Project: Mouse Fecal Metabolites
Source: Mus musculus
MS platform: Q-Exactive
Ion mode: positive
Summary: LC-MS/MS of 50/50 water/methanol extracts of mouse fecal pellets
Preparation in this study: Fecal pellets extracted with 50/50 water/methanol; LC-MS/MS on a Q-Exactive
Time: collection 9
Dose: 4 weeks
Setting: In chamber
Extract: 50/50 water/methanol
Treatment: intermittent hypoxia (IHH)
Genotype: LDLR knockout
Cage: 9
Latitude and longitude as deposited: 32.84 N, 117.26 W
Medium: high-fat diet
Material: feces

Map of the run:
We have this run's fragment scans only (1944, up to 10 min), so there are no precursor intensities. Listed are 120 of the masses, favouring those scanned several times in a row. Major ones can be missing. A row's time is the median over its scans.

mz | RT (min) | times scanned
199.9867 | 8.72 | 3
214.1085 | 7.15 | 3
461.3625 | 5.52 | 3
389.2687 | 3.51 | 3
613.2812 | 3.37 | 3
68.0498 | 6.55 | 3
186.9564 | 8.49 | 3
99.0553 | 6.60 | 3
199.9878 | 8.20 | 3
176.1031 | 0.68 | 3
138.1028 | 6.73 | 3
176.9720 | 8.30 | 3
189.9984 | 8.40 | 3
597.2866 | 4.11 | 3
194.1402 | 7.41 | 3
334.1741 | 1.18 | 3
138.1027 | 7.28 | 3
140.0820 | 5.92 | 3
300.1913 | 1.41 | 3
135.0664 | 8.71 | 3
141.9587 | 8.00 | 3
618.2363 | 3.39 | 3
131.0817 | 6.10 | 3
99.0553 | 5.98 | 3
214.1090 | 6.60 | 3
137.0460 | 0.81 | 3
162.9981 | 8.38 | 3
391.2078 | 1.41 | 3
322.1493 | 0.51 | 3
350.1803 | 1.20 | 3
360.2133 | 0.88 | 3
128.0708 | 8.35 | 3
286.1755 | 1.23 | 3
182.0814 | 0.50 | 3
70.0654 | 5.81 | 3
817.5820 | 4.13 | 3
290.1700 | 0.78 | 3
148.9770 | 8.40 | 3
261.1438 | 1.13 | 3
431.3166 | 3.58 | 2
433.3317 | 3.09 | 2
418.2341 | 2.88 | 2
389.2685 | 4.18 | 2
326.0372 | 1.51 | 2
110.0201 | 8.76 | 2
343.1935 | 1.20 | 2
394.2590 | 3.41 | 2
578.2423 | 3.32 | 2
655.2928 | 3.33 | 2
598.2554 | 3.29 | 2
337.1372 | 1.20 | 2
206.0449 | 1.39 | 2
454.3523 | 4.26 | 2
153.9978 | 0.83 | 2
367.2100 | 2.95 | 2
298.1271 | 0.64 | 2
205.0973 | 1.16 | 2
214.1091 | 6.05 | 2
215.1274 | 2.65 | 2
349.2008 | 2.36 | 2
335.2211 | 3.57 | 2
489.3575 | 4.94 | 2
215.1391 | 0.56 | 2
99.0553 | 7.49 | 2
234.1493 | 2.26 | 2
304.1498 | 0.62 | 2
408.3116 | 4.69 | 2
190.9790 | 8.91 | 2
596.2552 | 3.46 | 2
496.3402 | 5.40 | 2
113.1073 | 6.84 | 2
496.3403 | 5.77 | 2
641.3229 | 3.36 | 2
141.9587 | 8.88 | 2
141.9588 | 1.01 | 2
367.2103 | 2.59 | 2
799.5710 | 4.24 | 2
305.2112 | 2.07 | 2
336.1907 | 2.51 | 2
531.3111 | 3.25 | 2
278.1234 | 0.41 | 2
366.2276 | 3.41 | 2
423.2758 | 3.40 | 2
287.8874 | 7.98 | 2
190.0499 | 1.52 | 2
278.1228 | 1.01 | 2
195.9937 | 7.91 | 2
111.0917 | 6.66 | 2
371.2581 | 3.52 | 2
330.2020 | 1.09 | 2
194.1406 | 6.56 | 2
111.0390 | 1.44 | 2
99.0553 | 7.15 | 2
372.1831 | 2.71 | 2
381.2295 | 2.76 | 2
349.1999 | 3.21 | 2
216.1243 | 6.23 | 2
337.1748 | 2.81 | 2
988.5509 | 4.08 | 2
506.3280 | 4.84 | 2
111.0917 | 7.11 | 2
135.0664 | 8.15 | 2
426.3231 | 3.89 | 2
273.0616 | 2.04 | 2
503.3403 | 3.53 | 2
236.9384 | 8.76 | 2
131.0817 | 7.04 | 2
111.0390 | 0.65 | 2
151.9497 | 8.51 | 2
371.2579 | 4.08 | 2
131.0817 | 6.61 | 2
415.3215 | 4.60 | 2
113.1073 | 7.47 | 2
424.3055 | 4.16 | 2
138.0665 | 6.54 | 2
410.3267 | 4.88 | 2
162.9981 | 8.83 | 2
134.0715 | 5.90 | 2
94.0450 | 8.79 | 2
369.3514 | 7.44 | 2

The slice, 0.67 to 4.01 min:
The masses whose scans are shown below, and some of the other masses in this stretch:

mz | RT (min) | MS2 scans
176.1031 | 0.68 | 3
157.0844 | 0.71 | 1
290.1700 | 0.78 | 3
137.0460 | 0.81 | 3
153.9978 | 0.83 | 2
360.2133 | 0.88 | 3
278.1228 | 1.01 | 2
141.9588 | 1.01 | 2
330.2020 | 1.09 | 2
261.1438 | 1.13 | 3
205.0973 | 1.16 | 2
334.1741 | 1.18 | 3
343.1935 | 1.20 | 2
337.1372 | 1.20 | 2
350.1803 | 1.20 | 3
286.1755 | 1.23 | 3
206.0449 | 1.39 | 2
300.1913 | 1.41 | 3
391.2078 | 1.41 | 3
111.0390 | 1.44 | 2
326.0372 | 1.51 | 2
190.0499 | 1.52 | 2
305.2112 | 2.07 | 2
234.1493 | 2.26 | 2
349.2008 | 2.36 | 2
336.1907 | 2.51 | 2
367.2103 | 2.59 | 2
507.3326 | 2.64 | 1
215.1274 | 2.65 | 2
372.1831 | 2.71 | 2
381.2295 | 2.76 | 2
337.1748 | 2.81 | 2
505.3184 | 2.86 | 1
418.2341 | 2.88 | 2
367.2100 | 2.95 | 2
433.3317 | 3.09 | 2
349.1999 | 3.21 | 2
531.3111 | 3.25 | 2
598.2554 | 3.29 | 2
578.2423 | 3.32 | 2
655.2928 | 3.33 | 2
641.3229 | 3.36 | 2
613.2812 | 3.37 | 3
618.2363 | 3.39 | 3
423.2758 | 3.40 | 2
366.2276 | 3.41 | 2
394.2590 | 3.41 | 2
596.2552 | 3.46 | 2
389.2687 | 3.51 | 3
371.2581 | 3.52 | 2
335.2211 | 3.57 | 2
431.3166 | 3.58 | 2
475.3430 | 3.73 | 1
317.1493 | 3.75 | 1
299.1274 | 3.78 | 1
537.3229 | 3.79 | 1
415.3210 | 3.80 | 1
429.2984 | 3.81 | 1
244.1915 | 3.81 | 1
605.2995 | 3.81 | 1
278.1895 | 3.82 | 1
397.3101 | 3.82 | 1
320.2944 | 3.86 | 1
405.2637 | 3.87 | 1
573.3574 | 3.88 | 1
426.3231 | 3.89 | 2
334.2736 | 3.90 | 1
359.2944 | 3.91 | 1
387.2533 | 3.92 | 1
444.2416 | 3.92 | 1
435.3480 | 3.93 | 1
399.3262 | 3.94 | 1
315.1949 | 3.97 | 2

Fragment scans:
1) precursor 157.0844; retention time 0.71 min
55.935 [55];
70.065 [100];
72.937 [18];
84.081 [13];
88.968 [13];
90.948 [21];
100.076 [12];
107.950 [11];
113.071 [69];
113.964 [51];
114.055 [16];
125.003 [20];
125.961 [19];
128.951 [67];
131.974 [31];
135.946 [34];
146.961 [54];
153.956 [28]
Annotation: Low-mass fragments fit 114.055 C5H8NO2+, 113.071 C5H9N2O+, 84.081 C5H10N+.

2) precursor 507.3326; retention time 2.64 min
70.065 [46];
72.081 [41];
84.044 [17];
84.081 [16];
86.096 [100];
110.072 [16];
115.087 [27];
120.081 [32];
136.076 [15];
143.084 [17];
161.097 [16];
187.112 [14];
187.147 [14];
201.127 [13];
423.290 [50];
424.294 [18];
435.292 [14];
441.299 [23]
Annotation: Low-mass fragments fit 136.076 C8H10NO+, 120.081 C8H10N+, 115.087 C5H11N2O+, 86.096 C5H12N+, 84.081 C5H10N+, 84.044 C4H6NO+, 72.081 C4H10N+, 70.065 C4H8N+. Commonly read as 120.081 (phenylalanine immonium), 86.096 (leucine or isoleucine immonium), 84.081 (lysine or pipecolate immonium), though other structures fit.

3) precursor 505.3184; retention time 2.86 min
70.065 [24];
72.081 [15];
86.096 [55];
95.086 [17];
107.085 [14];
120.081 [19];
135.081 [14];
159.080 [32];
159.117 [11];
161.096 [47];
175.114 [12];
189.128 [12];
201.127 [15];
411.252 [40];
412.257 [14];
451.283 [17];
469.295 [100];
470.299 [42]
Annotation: Low-mass fragments fit 159.117 C12H15+, 120.081 C8H10N+, 107.085 C8H11+, 95.086 C7H11+, 86.096 C5H12N+, 72.081 C4H10N+, 70.065 C4H8N+. Commonly read as 120.081 (phenylalanine immonium), 86.096 (leucine or isoleucine immonium), 70.065 (proline immonium), though other structures fit.

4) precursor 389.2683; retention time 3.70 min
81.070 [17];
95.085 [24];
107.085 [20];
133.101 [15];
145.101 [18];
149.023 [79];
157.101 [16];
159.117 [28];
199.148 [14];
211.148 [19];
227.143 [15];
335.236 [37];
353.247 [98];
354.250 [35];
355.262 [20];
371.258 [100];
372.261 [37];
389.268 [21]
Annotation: Ion formula C24H37O4+; adduct and structure open.
Peak formulas, by exact mass:
- 81.070: C6H9+
- 95.085: C7H11+
- 107.085: C8H11+
- 133.101: C10H13+
- 145.101: C11H13+
- 149.023: C8H5O3+
- 157.101: C12H13+
- 159.117: C12H15+
- 199.148: C15H19+
- 211.148: C16H19+
- 227.143: C16H19O+
- 335.236: C24H31O+
- 353.247: C24H33O2+
- 371.258: C24H35O3+
- 389.268: C24H37O4+ (precursor)

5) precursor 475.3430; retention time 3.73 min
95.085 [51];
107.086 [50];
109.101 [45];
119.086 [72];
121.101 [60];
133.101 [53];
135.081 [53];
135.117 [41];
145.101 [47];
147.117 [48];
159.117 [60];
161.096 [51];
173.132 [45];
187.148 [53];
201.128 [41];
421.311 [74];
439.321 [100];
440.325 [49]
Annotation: Ion formula C29H47O5+; adduct and structure open.
Peak formulas, by exact mass:
- 95.085: C7H11+
- 107.086: C8H11+
- 109.101: C8H13+
- 119.086: C9H11+
- 121.101: C9H13+
- 133.101: C10H13+
- 135.081: C9H11O+
- 135.117: C10H15+
- 145.101: C11H13+
- 147.117: C11H15+
- 159.117: C12H15+
- 161.096: C11H13O+
- 173.132: C13H17+
- 187.148: C14H19+
- 201.128: C14H17O+
- 421.311: C29H41O2+
- 439.321: C29H43O3+

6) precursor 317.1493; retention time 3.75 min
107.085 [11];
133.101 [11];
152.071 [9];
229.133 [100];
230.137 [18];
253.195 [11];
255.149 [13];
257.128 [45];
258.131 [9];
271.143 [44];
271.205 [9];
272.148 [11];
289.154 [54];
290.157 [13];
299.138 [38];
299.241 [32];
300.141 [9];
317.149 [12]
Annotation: Ion formula C17H21N2O4+; adduct and structure open.
Peak formulas, by exact mass:
- 107.085: C8H11+
- 133.101: C10H13+
- 152.071: C8H10NO2+
- 229.133: C14H17N2O+
- 255.149: C16H19N2O+
- 257.128: C15H17N2O2+
- 271.143: C16H19N2O2+
- 289.154: C16H21N2O3+
- 299.138: C17H19N2O3+
- 317.149: C17H21N2O4+ (precursor)

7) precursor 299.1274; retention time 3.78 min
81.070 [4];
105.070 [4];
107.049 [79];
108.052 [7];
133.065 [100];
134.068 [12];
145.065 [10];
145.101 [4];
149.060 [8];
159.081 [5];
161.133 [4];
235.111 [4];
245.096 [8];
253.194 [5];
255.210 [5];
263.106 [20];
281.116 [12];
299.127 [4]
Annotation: C18H18O4, [M+H]+: Enterolactone or an isomer (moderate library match). Oc1cccc(CC2C(=O)OCC2Cc2cccc(O)c2)c1.
Peak formulas, by exact mass:
- 105.070: C8H9+
- 107.049: C7H7O+
- 133.065: C9H9O+
- 145.065: C10H9O+
- 149.060: C9H9O2+
- 159.081: C11H11O+
- 235.111: C17H15O+
- 245.096: C18H13O+
- 263.106: C18H15O2+
- 281.116: C18H17O3+
- 299.127: C18H19O4+ (precursor)

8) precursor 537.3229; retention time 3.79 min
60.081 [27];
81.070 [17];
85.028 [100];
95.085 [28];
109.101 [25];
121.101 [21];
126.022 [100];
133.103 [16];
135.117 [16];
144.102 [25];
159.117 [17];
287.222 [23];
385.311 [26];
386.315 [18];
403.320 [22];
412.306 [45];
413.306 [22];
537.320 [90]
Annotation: Ion C25H49N2O8S+, likely [M+H]+ of C25H48N2O8S; structure open.
Peak formulas, by exact mass:
- 60.081: C3H10N+
- 81.070: C6H9+
- 85.028: C4H5O2+
- 95.085: C7H11+
- 109.101: C8H13+
- 121.101: C9H13+
- 126.022: C2H8NO3S+
- 135.117: C10H15+
- 144.102: C7H14NO2+
- 159.117: C12H15+
- 287.222: C16H31O4+
- 385.311: C23H45O2S+
- 403.320: C21H43N2O5+
- 412.306: C23H42NO5+
- 413.306: C24H45O3S+
- 537.320: C25H49N2O8S+ (precursor)
Possible structures for C25H48N2O8S [M+H]+ (probability):
- C[N+](C)(C)CC(CC(=O)[O-])OC(=O)CCCCCCCCCCCCCCC(=O)NCCS(=O)(=O)O (in silico) (0.21)
- other (0.79)

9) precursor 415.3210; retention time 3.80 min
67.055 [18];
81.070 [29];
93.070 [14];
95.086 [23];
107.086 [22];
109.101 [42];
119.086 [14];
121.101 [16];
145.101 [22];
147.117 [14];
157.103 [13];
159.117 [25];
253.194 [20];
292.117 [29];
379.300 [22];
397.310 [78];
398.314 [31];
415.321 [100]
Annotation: Ion formula C27H43O3+; adduct and structure open. Class: Steroids and steroid derivatives.
Peak formulas, by exact mass:
- 67.055: C5H7+
- 81.070: C6H9+
- 93.070: C7H9+
- 95.086: C7H11+
- 107.086: C8H11+
- 109.101: C8H13+
- 119.086: C9H11+
- 121.101: C9H13+
- 145.101: C11H13+
- 147.117: C11H15+
- 159.117: C12H15+
- 253.194: C19H25+
- 379.300: C27H39O+
- 397.310: C27H41O2+
- 415.321: C27H43O3+ (precursor)

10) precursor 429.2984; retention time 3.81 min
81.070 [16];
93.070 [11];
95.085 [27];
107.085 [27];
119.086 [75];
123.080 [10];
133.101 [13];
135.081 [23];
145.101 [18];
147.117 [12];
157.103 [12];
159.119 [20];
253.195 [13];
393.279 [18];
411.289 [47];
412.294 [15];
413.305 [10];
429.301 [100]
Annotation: Level 3: related to the [M+H]+ ion of 9-acetyl-17-hydroxy-10,14-dimethyl-20-oxahexacyclo[11.9.0.0<2,10>.0<4,9>.0<14, 19>.0<19,21>]docosane, CC(=O)C12CCCCC1CC1C3CC4OC45CC(O)CCC5(C)C3CCC12C, with +C2H2O (+42.0106 Da). That gives C27H40O4 ([M+H]+). The formula is firmer than the structure.
Peak formulas, by exact mass:
- 81.070: C6H9+
- 93.070: C7H9+
- 95.085: C7H11+
- 107.085: C8H11+
- 119.086: C9H11+
- 123.080: C8H11O+
- 133.101: C10H13+
- 135.081: C9H11O+
- 145.101: C11H13+
- 147.117: C11H15+
- 393.279: C27H37O2+
- 411.289: C27H39O3+
- 429.301: C27H41O4+ (precursor)

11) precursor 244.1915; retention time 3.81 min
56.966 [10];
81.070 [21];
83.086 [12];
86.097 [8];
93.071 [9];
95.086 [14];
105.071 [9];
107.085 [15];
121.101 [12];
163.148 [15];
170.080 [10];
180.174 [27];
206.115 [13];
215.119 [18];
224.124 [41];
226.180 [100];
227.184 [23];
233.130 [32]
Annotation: Ion C13H26NO3+, likely [M+H]+ of C13H25NO3; structure open.
Peak formulas, by exact mass:
- 81.070: C6H9+
- 83.086: C6H11+
- 86.097: C5H12N+
- 93.071: C7H9+
- 95.086: C7H11+
- 107.085: C8H11+
- 121.101: C9H13+
- 163.148: C12H19+
- 180.174: C12H22N+
- 226.180: C13H24NO2+
Possible structures for C13H25NO3 [M+H]+ (probability):
- 12-formamidododecanoic acid, O=CNCCCCCCCCCCCC(=O)O (0.11)
- other (0.89)

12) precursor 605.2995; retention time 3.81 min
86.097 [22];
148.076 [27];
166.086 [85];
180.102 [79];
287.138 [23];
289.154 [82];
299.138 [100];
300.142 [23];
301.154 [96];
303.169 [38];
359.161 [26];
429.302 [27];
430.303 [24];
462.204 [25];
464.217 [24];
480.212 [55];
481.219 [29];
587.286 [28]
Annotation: Ion C33H41N4O7+, likely [M+H]+ of C33H40N4O7; structure open. Class: Tetrapyrroles and derivatives.
Peak formulas, by exact mass:
- 86.097: C5H12N+
- 148.076: C9H10NO+
- 166.086: C9H12NO2+
- 180.102: C10H14NO2+
- 287.138: C16H19N2O3+
- 289.154: C16H21N2O3+
- 299.138: C17H19N2O3+
- 301.154: C17H21N2O3+
- 359.161: C19H23N2O5+
- 464.217: C26H30N3O5+
- 480.212: C26H30N3O6+
- 481.219: C28H33O7+
- 587.286: C33H39N4O6+

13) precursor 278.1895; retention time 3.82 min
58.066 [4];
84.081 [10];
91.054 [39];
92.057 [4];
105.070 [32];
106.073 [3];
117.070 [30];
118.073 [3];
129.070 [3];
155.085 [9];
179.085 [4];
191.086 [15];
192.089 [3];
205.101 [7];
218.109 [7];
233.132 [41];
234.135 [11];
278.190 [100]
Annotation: Neutral formula C20H23N ([M+H]+); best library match Amitriptyline, SMILES CN(C)CCC=C1c2ccccc2CCc2ccccc21.
Peak formulas, by exact mass:
- 58.066: C3H8N+ dimethyliminium
- 84.081: C5H10N+
- 91.054: C7H7+ benzyl/tropylium
- 105.070: C8H9+
- 117.070: C9H9+
- 129.070: C10H9+
- 155.085: C12H11+
- 179.085: C14H11+
- 191.086: C15H11+
- 205.101: C16H13+ (*C=C1c2ccccc2CCc2ccccc21)
- 218.109: C17H14+•
- 233.132: C18H17+
- 278.190: C20H24N+ (precursor)

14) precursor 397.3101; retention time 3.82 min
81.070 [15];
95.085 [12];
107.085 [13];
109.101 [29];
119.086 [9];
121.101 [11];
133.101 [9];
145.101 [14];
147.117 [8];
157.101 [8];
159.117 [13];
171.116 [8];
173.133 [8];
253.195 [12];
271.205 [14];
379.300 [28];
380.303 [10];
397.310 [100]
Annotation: Ion formula C27H41O2+; adduct and structure open.
Peak formulas, by exact mass:
- 81.070: C6H9+
- 95.085: C7H11+
- 107.085: C8H11+
- 109.101: C8H13+
- 119.086: C9H11+
- 121.101: C9H13+
- 133.101: C10H13+
- 145.101: C11H13+
- 147.117: C11H15+
- 157.101: C12H13+
- 159.117: C12H15+
- 171.116: C13H15+
- 173.133: C13H17+
- 253.195: C19H25+
- 271.205: C19H27O+
- 379.300: C27H39O+
- 397.310: C27H41O2+ (precursor)

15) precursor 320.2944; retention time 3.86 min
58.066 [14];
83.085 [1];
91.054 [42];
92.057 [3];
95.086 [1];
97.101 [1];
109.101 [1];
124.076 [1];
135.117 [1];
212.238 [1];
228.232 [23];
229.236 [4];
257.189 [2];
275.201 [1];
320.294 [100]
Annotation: Ion C21H38NO+, likely [M]+ of C21H38NO; structure open. Class: Benzene and substituted derivatives.
Peak formulas, by exact mass:
- 58.066: C3H8N+
- 91.054: C7H7+
- 228.232: C14H30NO+
- 320.294: C21H38NO+ (precursor)
Possible structures for C21H38NO [M]+ (probability):
- benzyl-(12-hydroxydodecyl)-dimethylazanium, C[N+](C)(CCCCCCCCCCCCO)Cc1ccccc1 (0.49)
- benzyl-(11-hydroxydodecyl)-dimethylazanium, CC(O)CCCCCCCCCC[N+](C)(C)Cc1ccccc1 (0.08)
- benzyl-(2-hydroxydodecyl)-dimethylazanium, CCCCCCCCCCC(O)C[N+](C)(C)Cc1ccccc1 (0.05)
- other (0.38)

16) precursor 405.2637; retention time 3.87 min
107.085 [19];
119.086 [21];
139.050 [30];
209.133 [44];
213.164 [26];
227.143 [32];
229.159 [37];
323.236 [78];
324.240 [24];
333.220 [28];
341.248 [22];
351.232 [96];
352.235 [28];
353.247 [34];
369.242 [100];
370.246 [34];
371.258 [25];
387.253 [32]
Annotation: Ion C24H37O5+, likely [M+H]+ of C24H36O5; structure open. Class: Steroids and steroid derivatives.
Peak formulas, by exact mass:
- 107.085: C8H11+
- 119.086: C9H11+
- 209.133: C16H17+
- 213.164: C16H21+
- 227.143: C16H19O+
- 229.159: C16H21O+
- 323.236: C23H31O+
- 333.220: C24H29O+
- 341.248: C23H33O2+
- 351.232: C24H31O2+
- 369.242: C24H33O3+
- 387.253: C24H35O4+
Possible structures for C24H36O5 [M+H]+ (probability):
- 7beta-hydroxy-3,12-dioxo-5beta-cholan-24-oate, CC(CCC(=O)O)C1CCC2C3C(O)CC4CC(=O)CCC4(C)C3CC(=O)C12C (0.10)
- other (0.90)

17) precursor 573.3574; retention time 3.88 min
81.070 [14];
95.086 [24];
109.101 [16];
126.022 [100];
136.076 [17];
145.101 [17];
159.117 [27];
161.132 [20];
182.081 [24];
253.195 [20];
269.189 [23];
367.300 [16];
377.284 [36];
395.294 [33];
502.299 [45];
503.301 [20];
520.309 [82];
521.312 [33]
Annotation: Ion C29H53N2O7S+, likely [M+NH4]+ of C29H49NO7S; structure open.
Peak formulas, by exact mass:
- 81.070: C6H9+
- 95.086: C7H11+
- 109.101: C8H13+
- 126.022: C2H8NO3S+
- 136.076: C8H10NO+
- 145.101: C11H13+
- 159.117: C12H15+
- 161.132: C12H17+
- 182.081: C9H12NO3+
- 253.195: C19H25+
- 269.189: C19H25O+
- 367.300: C26H39O+
- 502.299: C29H44NO4S+
- 520.309: C29H46NO5S+

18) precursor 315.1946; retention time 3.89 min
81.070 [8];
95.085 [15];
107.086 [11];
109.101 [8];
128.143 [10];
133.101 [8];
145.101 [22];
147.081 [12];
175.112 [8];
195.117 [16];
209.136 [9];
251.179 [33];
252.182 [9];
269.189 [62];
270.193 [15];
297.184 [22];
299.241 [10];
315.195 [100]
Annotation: Ion formula C20H27O3+; adduct and structure open. Class: Prenol lipids.
Peak formulas, by exact mass:
- 81.070: C6H9+
- 95.085: C7H11+
- 107.086: C8H11+
- 109.101: C8H13+
- 133.101: C10H13+
- 145.101: C11H13+
- 147.081: C10H11O+
- 175.112: C12H15O+
- 195.117: C15H15+
- 251.179: C19H23+
- 269.189: C19H25O+
- 297.184: C20H25O2+
- 315.195: C20H27O3+ (precursor)
Possible structures for C20H28O4 [M+H-H2O]+ (probability):
- CC(C)(O)c1ccc2c(c1)C(O)CC1C(C)(C(=O)O)CCCC21C (0.16)
- other (0.84)

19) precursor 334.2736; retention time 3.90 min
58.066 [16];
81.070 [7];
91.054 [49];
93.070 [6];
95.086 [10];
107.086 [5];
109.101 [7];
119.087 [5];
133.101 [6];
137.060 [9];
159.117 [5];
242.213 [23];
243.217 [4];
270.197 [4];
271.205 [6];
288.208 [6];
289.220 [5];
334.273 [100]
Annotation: Ion C21H36NO2+, likely [M]+ of C21H36NO2; structure open.
Peak formulas, by exact mass:
- 58.066: C3H8N+
- 81.070: C6H9+
- 91.054: C7H7+
- 93.070: C7H9+
- 95.086: C7H11+
- 107.086: C8H11+
- 109.101: C8H13+
- 133.101: C10H13+
- 137.060: C8H9O2+
- 159.117: C12H15+
- 242.213: C14H28NO2+
- 271.205: C19H27O+
- 288.208: C19H28O2+•
- 334.273: C21H36NO2+ (precursor)
Possible structures for C21H36NO2 [M]+ (probability):
- C[N+](C)(CCCCCCCCCCCC(=O)O)Cc1ccccc1 (in silico) (0.22)
- other (0.78)

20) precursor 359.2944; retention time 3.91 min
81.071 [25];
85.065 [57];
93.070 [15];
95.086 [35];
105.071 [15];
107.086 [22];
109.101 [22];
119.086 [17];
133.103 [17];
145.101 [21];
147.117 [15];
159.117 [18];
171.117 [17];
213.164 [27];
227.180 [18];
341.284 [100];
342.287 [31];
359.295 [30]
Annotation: Ion formula C24H39O2+; adduct and structure open.
Peak formulas, by exact mass:
- 81.071: C6H9+
- 85.065: C5H9O+
- 93.070: C7H9+
- 95.086: C7H11+
- 107.086: C8H11+
- 109.101: C8H13+
- 119.086: C9H11+
- 145.101: C11H13+
- 147.117: C11H15+
- 159.117: C12H15+
- 171.117: C13H15+
- 213.164: C16H21+
- 227.180: C17H23+
- 341.284: C24H37O+
- 359.295: C24H39O2+ (precursor)

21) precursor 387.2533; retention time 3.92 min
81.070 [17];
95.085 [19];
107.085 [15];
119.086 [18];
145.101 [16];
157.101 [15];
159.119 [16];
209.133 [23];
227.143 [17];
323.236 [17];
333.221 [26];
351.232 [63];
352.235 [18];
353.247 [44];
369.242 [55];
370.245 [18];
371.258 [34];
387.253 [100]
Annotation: Comes out with scan 16, and together they fit one molecule, C24H36O5, as [M+H]+ there and [M+H-H2O]+ here. The ion is then C24H35O4+.
Peak formulas, by exact mass:
- 81.070: C6H9+
- 95.085: C7H11+
- 107.085: C8H11+
- 119.086: C9H11+
- 145.101: C11H13+
- 157.101: C12H13+
- 209.133: C16H17+
- 227.143: C16H19O+
- 323.236: C23H31O+
- 333.221: C24H29O+
- 351.232: C24H31O2+
- 369.242: C24H33O3+
- 387.253: C24H35O4+ (precursor)

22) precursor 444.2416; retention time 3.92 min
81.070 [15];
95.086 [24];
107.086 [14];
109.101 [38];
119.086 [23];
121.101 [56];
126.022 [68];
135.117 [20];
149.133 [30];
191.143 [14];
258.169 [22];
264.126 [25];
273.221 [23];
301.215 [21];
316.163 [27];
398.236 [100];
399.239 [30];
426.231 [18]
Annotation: Ion C22H38NO6S+, likely [M+H]+ of C22H37NO6S; structure open. Class: Prenol lipids.
Peak formulas, by exact mass:
- 81.070: C6H9+
- 95.086: C7H11+
- 107.086: C8H11+
- 109.101: C8H13+
- 119.086: C9H11+
- 121.101: C9H13+
- 126.022: C2H8NO3S+
- 135.117: C10H15+
- 149.133: C11H17+
- 191.143: C13H19O+
- 258.169: C13H24NO4+
- 264.126: C11H22NO4S+
- 273.221: C19H29O+
- 301.215: C20H29O2+
- 398.236: C21H36NO4S+
- 426.231: C22H36NO5S+

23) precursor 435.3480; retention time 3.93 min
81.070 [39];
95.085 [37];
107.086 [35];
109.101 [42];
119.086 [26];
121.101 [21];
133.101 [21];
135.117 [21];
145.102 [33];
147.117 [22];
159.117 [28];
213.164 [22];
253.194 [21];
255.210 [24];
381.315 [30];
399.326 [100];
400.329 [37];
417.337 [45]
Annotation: Ion formula C27H47O4+; adduct and structure open. Class: Steroids and steroid derivatives.
Peak formulas, by exact mass:
- 81.070: C6H9+
- 95.085: C7H11+
- 107.086: C8H11+
- 109.101: C8H13+
- 119.086: C9H11+
- 121.101: C9H13+
- 133.101: C10H13+
- 135.117: C10H15+
- 145.102: C11H13+
- 147.117: C11H15+
- 159.117: C12H15+
- 213.164: C16H21+
- 381.315: C27H41O+
- 399.326: C27H43O2+
- 417.337: C27H45O3+

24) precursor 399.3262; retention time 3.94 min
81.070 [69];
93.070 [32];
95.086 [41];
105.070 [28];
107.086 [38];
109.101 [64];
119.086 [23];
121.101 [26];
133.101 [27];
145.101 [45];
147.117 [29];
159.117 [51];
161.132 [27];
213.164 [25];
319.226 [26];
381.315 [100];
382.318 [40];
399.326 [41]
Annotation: Ion formula C27H43O2+; adduct and structure open.
Peak formulas, by exact mass:
- 81.070: C6H9+
- 93.070: C7H9+
- 95.086: C7H11+
- 105.070: C8H9+
- 107.086: C8H11+
- 109.101: C8H13+
- 119.086: C9H11+
- 121.101: C9H13+
- 133.101: C10H13+
- 145.101: C11H13+
- 147.117: C11H15+
- 159.117: C12H15+
- 161.132: C12H17+
- 213.164: C16H21+
- 381.315: C27H41O+
- 399.326: C27H43O2+ (precursor)

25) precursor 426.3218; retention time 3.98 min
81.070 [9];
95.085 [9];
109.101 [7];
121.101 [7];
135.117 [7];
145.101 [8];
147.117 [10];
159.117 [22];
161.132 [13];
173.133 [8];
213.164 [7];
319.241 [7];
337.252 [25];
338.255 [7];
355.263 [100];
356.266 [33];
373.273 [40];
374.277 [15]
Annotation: cholic acid, CC(CCC(=O)O)C1CCC2C3C(O)CC4CC(O)CCC4(C)C3CC(O)C12C or a close isomer (C24H40O5, [M+NH4]+). Class: Steroids and steroid derivatives.
Peak formulas, by exact mass:
- 81.070: C6H9+
- 95.085: C7H11+
- 109.101: C8H13+
- 121.101: C9H13+
- 135.117: C10H15+
- 145.101: C11H13+
- 147.117: C11H15+
- 159.117: C12H15+
- 161.132: C12H17+
- 173.133: C13H17+
- 213.164: C16H21+
- 337.252: C24H33O+
- 355.263: C24H35O2+
- 373.273: C24H37O3+
Possible structures for C24H40O5 [M+NH4]+ (probability):
- cholic acid, CC(CCC(=O)O)C1CCC2C3C(O)CC4CC(O)CCC4(C)C3CC(O)C12C (0.45)
- Muricholic acid, CC(CCC(=O)O)C1CCC2C3C(O)C(O)C4CC(O)CCC4(C)C3CCC12C (0.10)
- CC(CCC(=O)O)C1C(O)CC2C3C(O)CC4CCCCC4(C)C3CC(O)C21C (0.07)
- CC(CCC(=O)O)C1CC(O)C2C3CCC4CC(O)CCC4(C)C3C(O)CC12C (0.05)
- 1,3,12-Trihydroxycholan-24-oic acid, CC(CCC(=O)O)C1CCC2C3CCC4CC(O)CC(O)C4(C)C3CC(O)C12C (0.04)
- other (0.29)

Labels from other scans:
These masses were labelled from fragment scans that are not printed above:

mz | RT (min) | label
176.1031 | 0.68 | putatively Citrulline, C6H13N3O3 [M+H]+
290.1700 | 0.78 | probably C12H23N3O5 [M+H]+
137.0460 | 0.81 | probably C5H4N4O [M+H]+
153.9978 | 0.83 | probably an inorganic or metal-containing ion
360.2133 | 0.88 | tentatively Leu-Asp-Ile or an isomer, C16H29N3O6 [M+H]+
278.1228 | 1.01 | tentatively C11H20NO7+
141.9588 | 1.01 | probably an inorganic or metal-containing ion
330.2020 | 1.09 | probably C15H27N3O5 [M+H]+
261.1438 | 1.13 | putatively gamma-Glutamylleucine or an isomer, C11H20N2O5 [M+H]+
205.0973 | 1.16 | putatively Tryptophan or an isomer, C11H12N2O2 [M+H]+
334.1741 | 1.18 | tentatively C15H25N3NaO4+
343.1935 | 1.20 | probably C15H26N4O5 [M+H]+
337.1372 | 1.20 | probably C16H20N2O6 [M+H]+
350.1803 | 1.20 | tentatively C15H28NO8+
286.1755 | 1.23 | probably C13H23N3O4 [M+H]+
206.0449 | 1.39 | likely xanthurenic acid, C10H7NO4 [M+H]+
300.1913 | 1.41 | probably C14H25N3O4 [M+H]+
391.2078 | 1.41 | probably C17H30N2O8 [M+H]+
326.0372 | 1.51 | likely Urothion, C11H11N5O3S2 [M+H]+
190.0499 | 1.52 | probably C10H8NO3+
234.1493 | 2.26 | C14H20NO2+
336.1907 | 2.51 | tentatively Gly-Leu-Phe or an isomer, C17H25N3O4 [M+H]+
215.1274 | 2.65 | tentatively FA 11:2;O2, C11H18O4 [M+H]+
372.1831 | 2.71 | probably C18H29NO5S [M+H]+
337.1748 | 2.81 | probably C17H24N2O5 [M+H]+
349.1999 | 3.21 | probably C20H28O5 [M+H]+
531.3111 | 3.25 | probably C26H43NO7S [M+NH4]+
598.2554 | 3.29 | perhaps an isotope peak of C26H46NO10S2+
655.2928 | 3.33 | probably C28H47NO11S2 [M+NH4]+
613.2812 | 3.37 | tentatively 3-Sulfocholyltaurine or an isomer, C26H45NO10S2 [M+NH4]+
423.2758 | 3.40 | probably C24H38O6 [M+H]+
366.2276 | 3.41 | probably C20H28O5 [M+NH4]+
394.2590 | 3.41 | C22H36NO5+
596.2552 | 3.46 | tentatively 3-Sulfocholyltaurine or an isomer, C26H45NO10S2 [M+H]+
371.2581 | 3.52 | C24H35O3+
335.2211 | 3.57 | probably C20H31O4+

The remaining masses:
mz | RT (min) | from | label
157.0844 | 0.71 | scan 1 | unlabelled
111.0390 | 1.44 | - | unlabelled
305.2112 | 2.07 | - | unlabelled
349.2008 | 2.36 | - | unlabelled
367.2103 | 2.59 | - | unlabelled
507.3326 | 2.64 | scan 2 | unlabelled
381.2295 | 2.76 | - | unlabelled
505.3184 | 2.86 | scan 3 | unlabelled
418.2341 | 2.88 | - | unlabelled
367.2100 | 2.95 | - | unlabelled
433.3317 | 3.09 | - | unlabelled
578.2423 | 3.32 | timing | probably [M+H-H2O]+ of the molecule that gives 613.2812 (tentatively 3-Sulfocholyltaurine or an isomer)
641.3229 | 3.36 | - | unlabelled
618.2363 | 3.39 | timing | probably [M+Na]+ of the molecule that gives 596.2552 (tentatively 3-Sulfocholyltaurine or an isomer)
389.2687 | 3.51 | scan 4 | C24H37O4+
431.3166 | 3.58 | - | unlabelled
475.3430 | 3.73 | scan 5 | C29H47O5+
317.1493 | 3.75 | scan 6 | C17H21N2O4+
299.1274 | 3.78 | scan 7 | tentatively Enterolactone or an isomer, C18H18O4 [M+H]+
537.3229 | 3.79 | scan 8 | probably C25H48N2O8S [M+H]+
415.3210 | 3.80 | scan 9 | C27H43O3+
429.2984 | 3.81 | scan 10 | probably C27H40O4 [M+H]+
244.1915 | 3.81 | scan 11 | probably C13H25NO3 [M+H]+
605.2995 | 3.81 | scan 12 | probably C33H40N4O7 [M+H]+
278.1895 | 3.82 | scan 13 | putatively Amitriptyline, C20H23N [M+H]+
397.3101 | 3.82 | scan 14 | C27H41O2+
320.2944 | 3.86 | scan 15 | probably C21H38NO [M]+
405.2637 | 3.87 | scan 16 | probably C24H36O5 [M+H]+
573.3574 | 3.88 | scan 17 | probably C29H49NO7S [M+NH4]+
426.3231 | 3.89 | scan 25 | cholic acid or an isomer, C24H40O5 [M+NH4]+
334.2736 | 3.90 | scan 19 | probably C21H36NO2 [M]+
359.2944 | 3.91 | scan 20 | C24H39O2+
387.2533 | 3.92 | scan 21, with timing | probably [M+H-H2O]+ of the molecule that gives 405.2637 (C24H36O5)
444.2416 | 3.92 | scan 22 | probably C22H37NO6S [M+H]+
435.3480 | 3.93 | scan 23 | C27H47O4+
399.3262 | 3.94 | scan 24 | C27H43O2+
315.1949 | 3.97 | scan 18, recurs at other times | C20H27O3+ (perhaps background, or a peak's tail)

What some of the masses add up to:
- At 3.37 min, 2 masses probably come from one molecule, tentatively 3-Sulfocholyltaurine or an isomer (C26H45NO10S2): 613.2812 [M+NH4]+ and 578.2423 [M+H-H2O]+.
- At 3.46 min, 2 masses probably come from one molecule, tentatively 3-Sulfocholyltaurine or an isomer (C26H45NO10S2): 596.2552 [M+H]+ and 618.2363 [M+Na]+.
- At 3.87 min, 2 masses probably come from one molecule, C24H36O5: 405.2637 [M+H]+ and 387.2533 [M+H-H2O]+.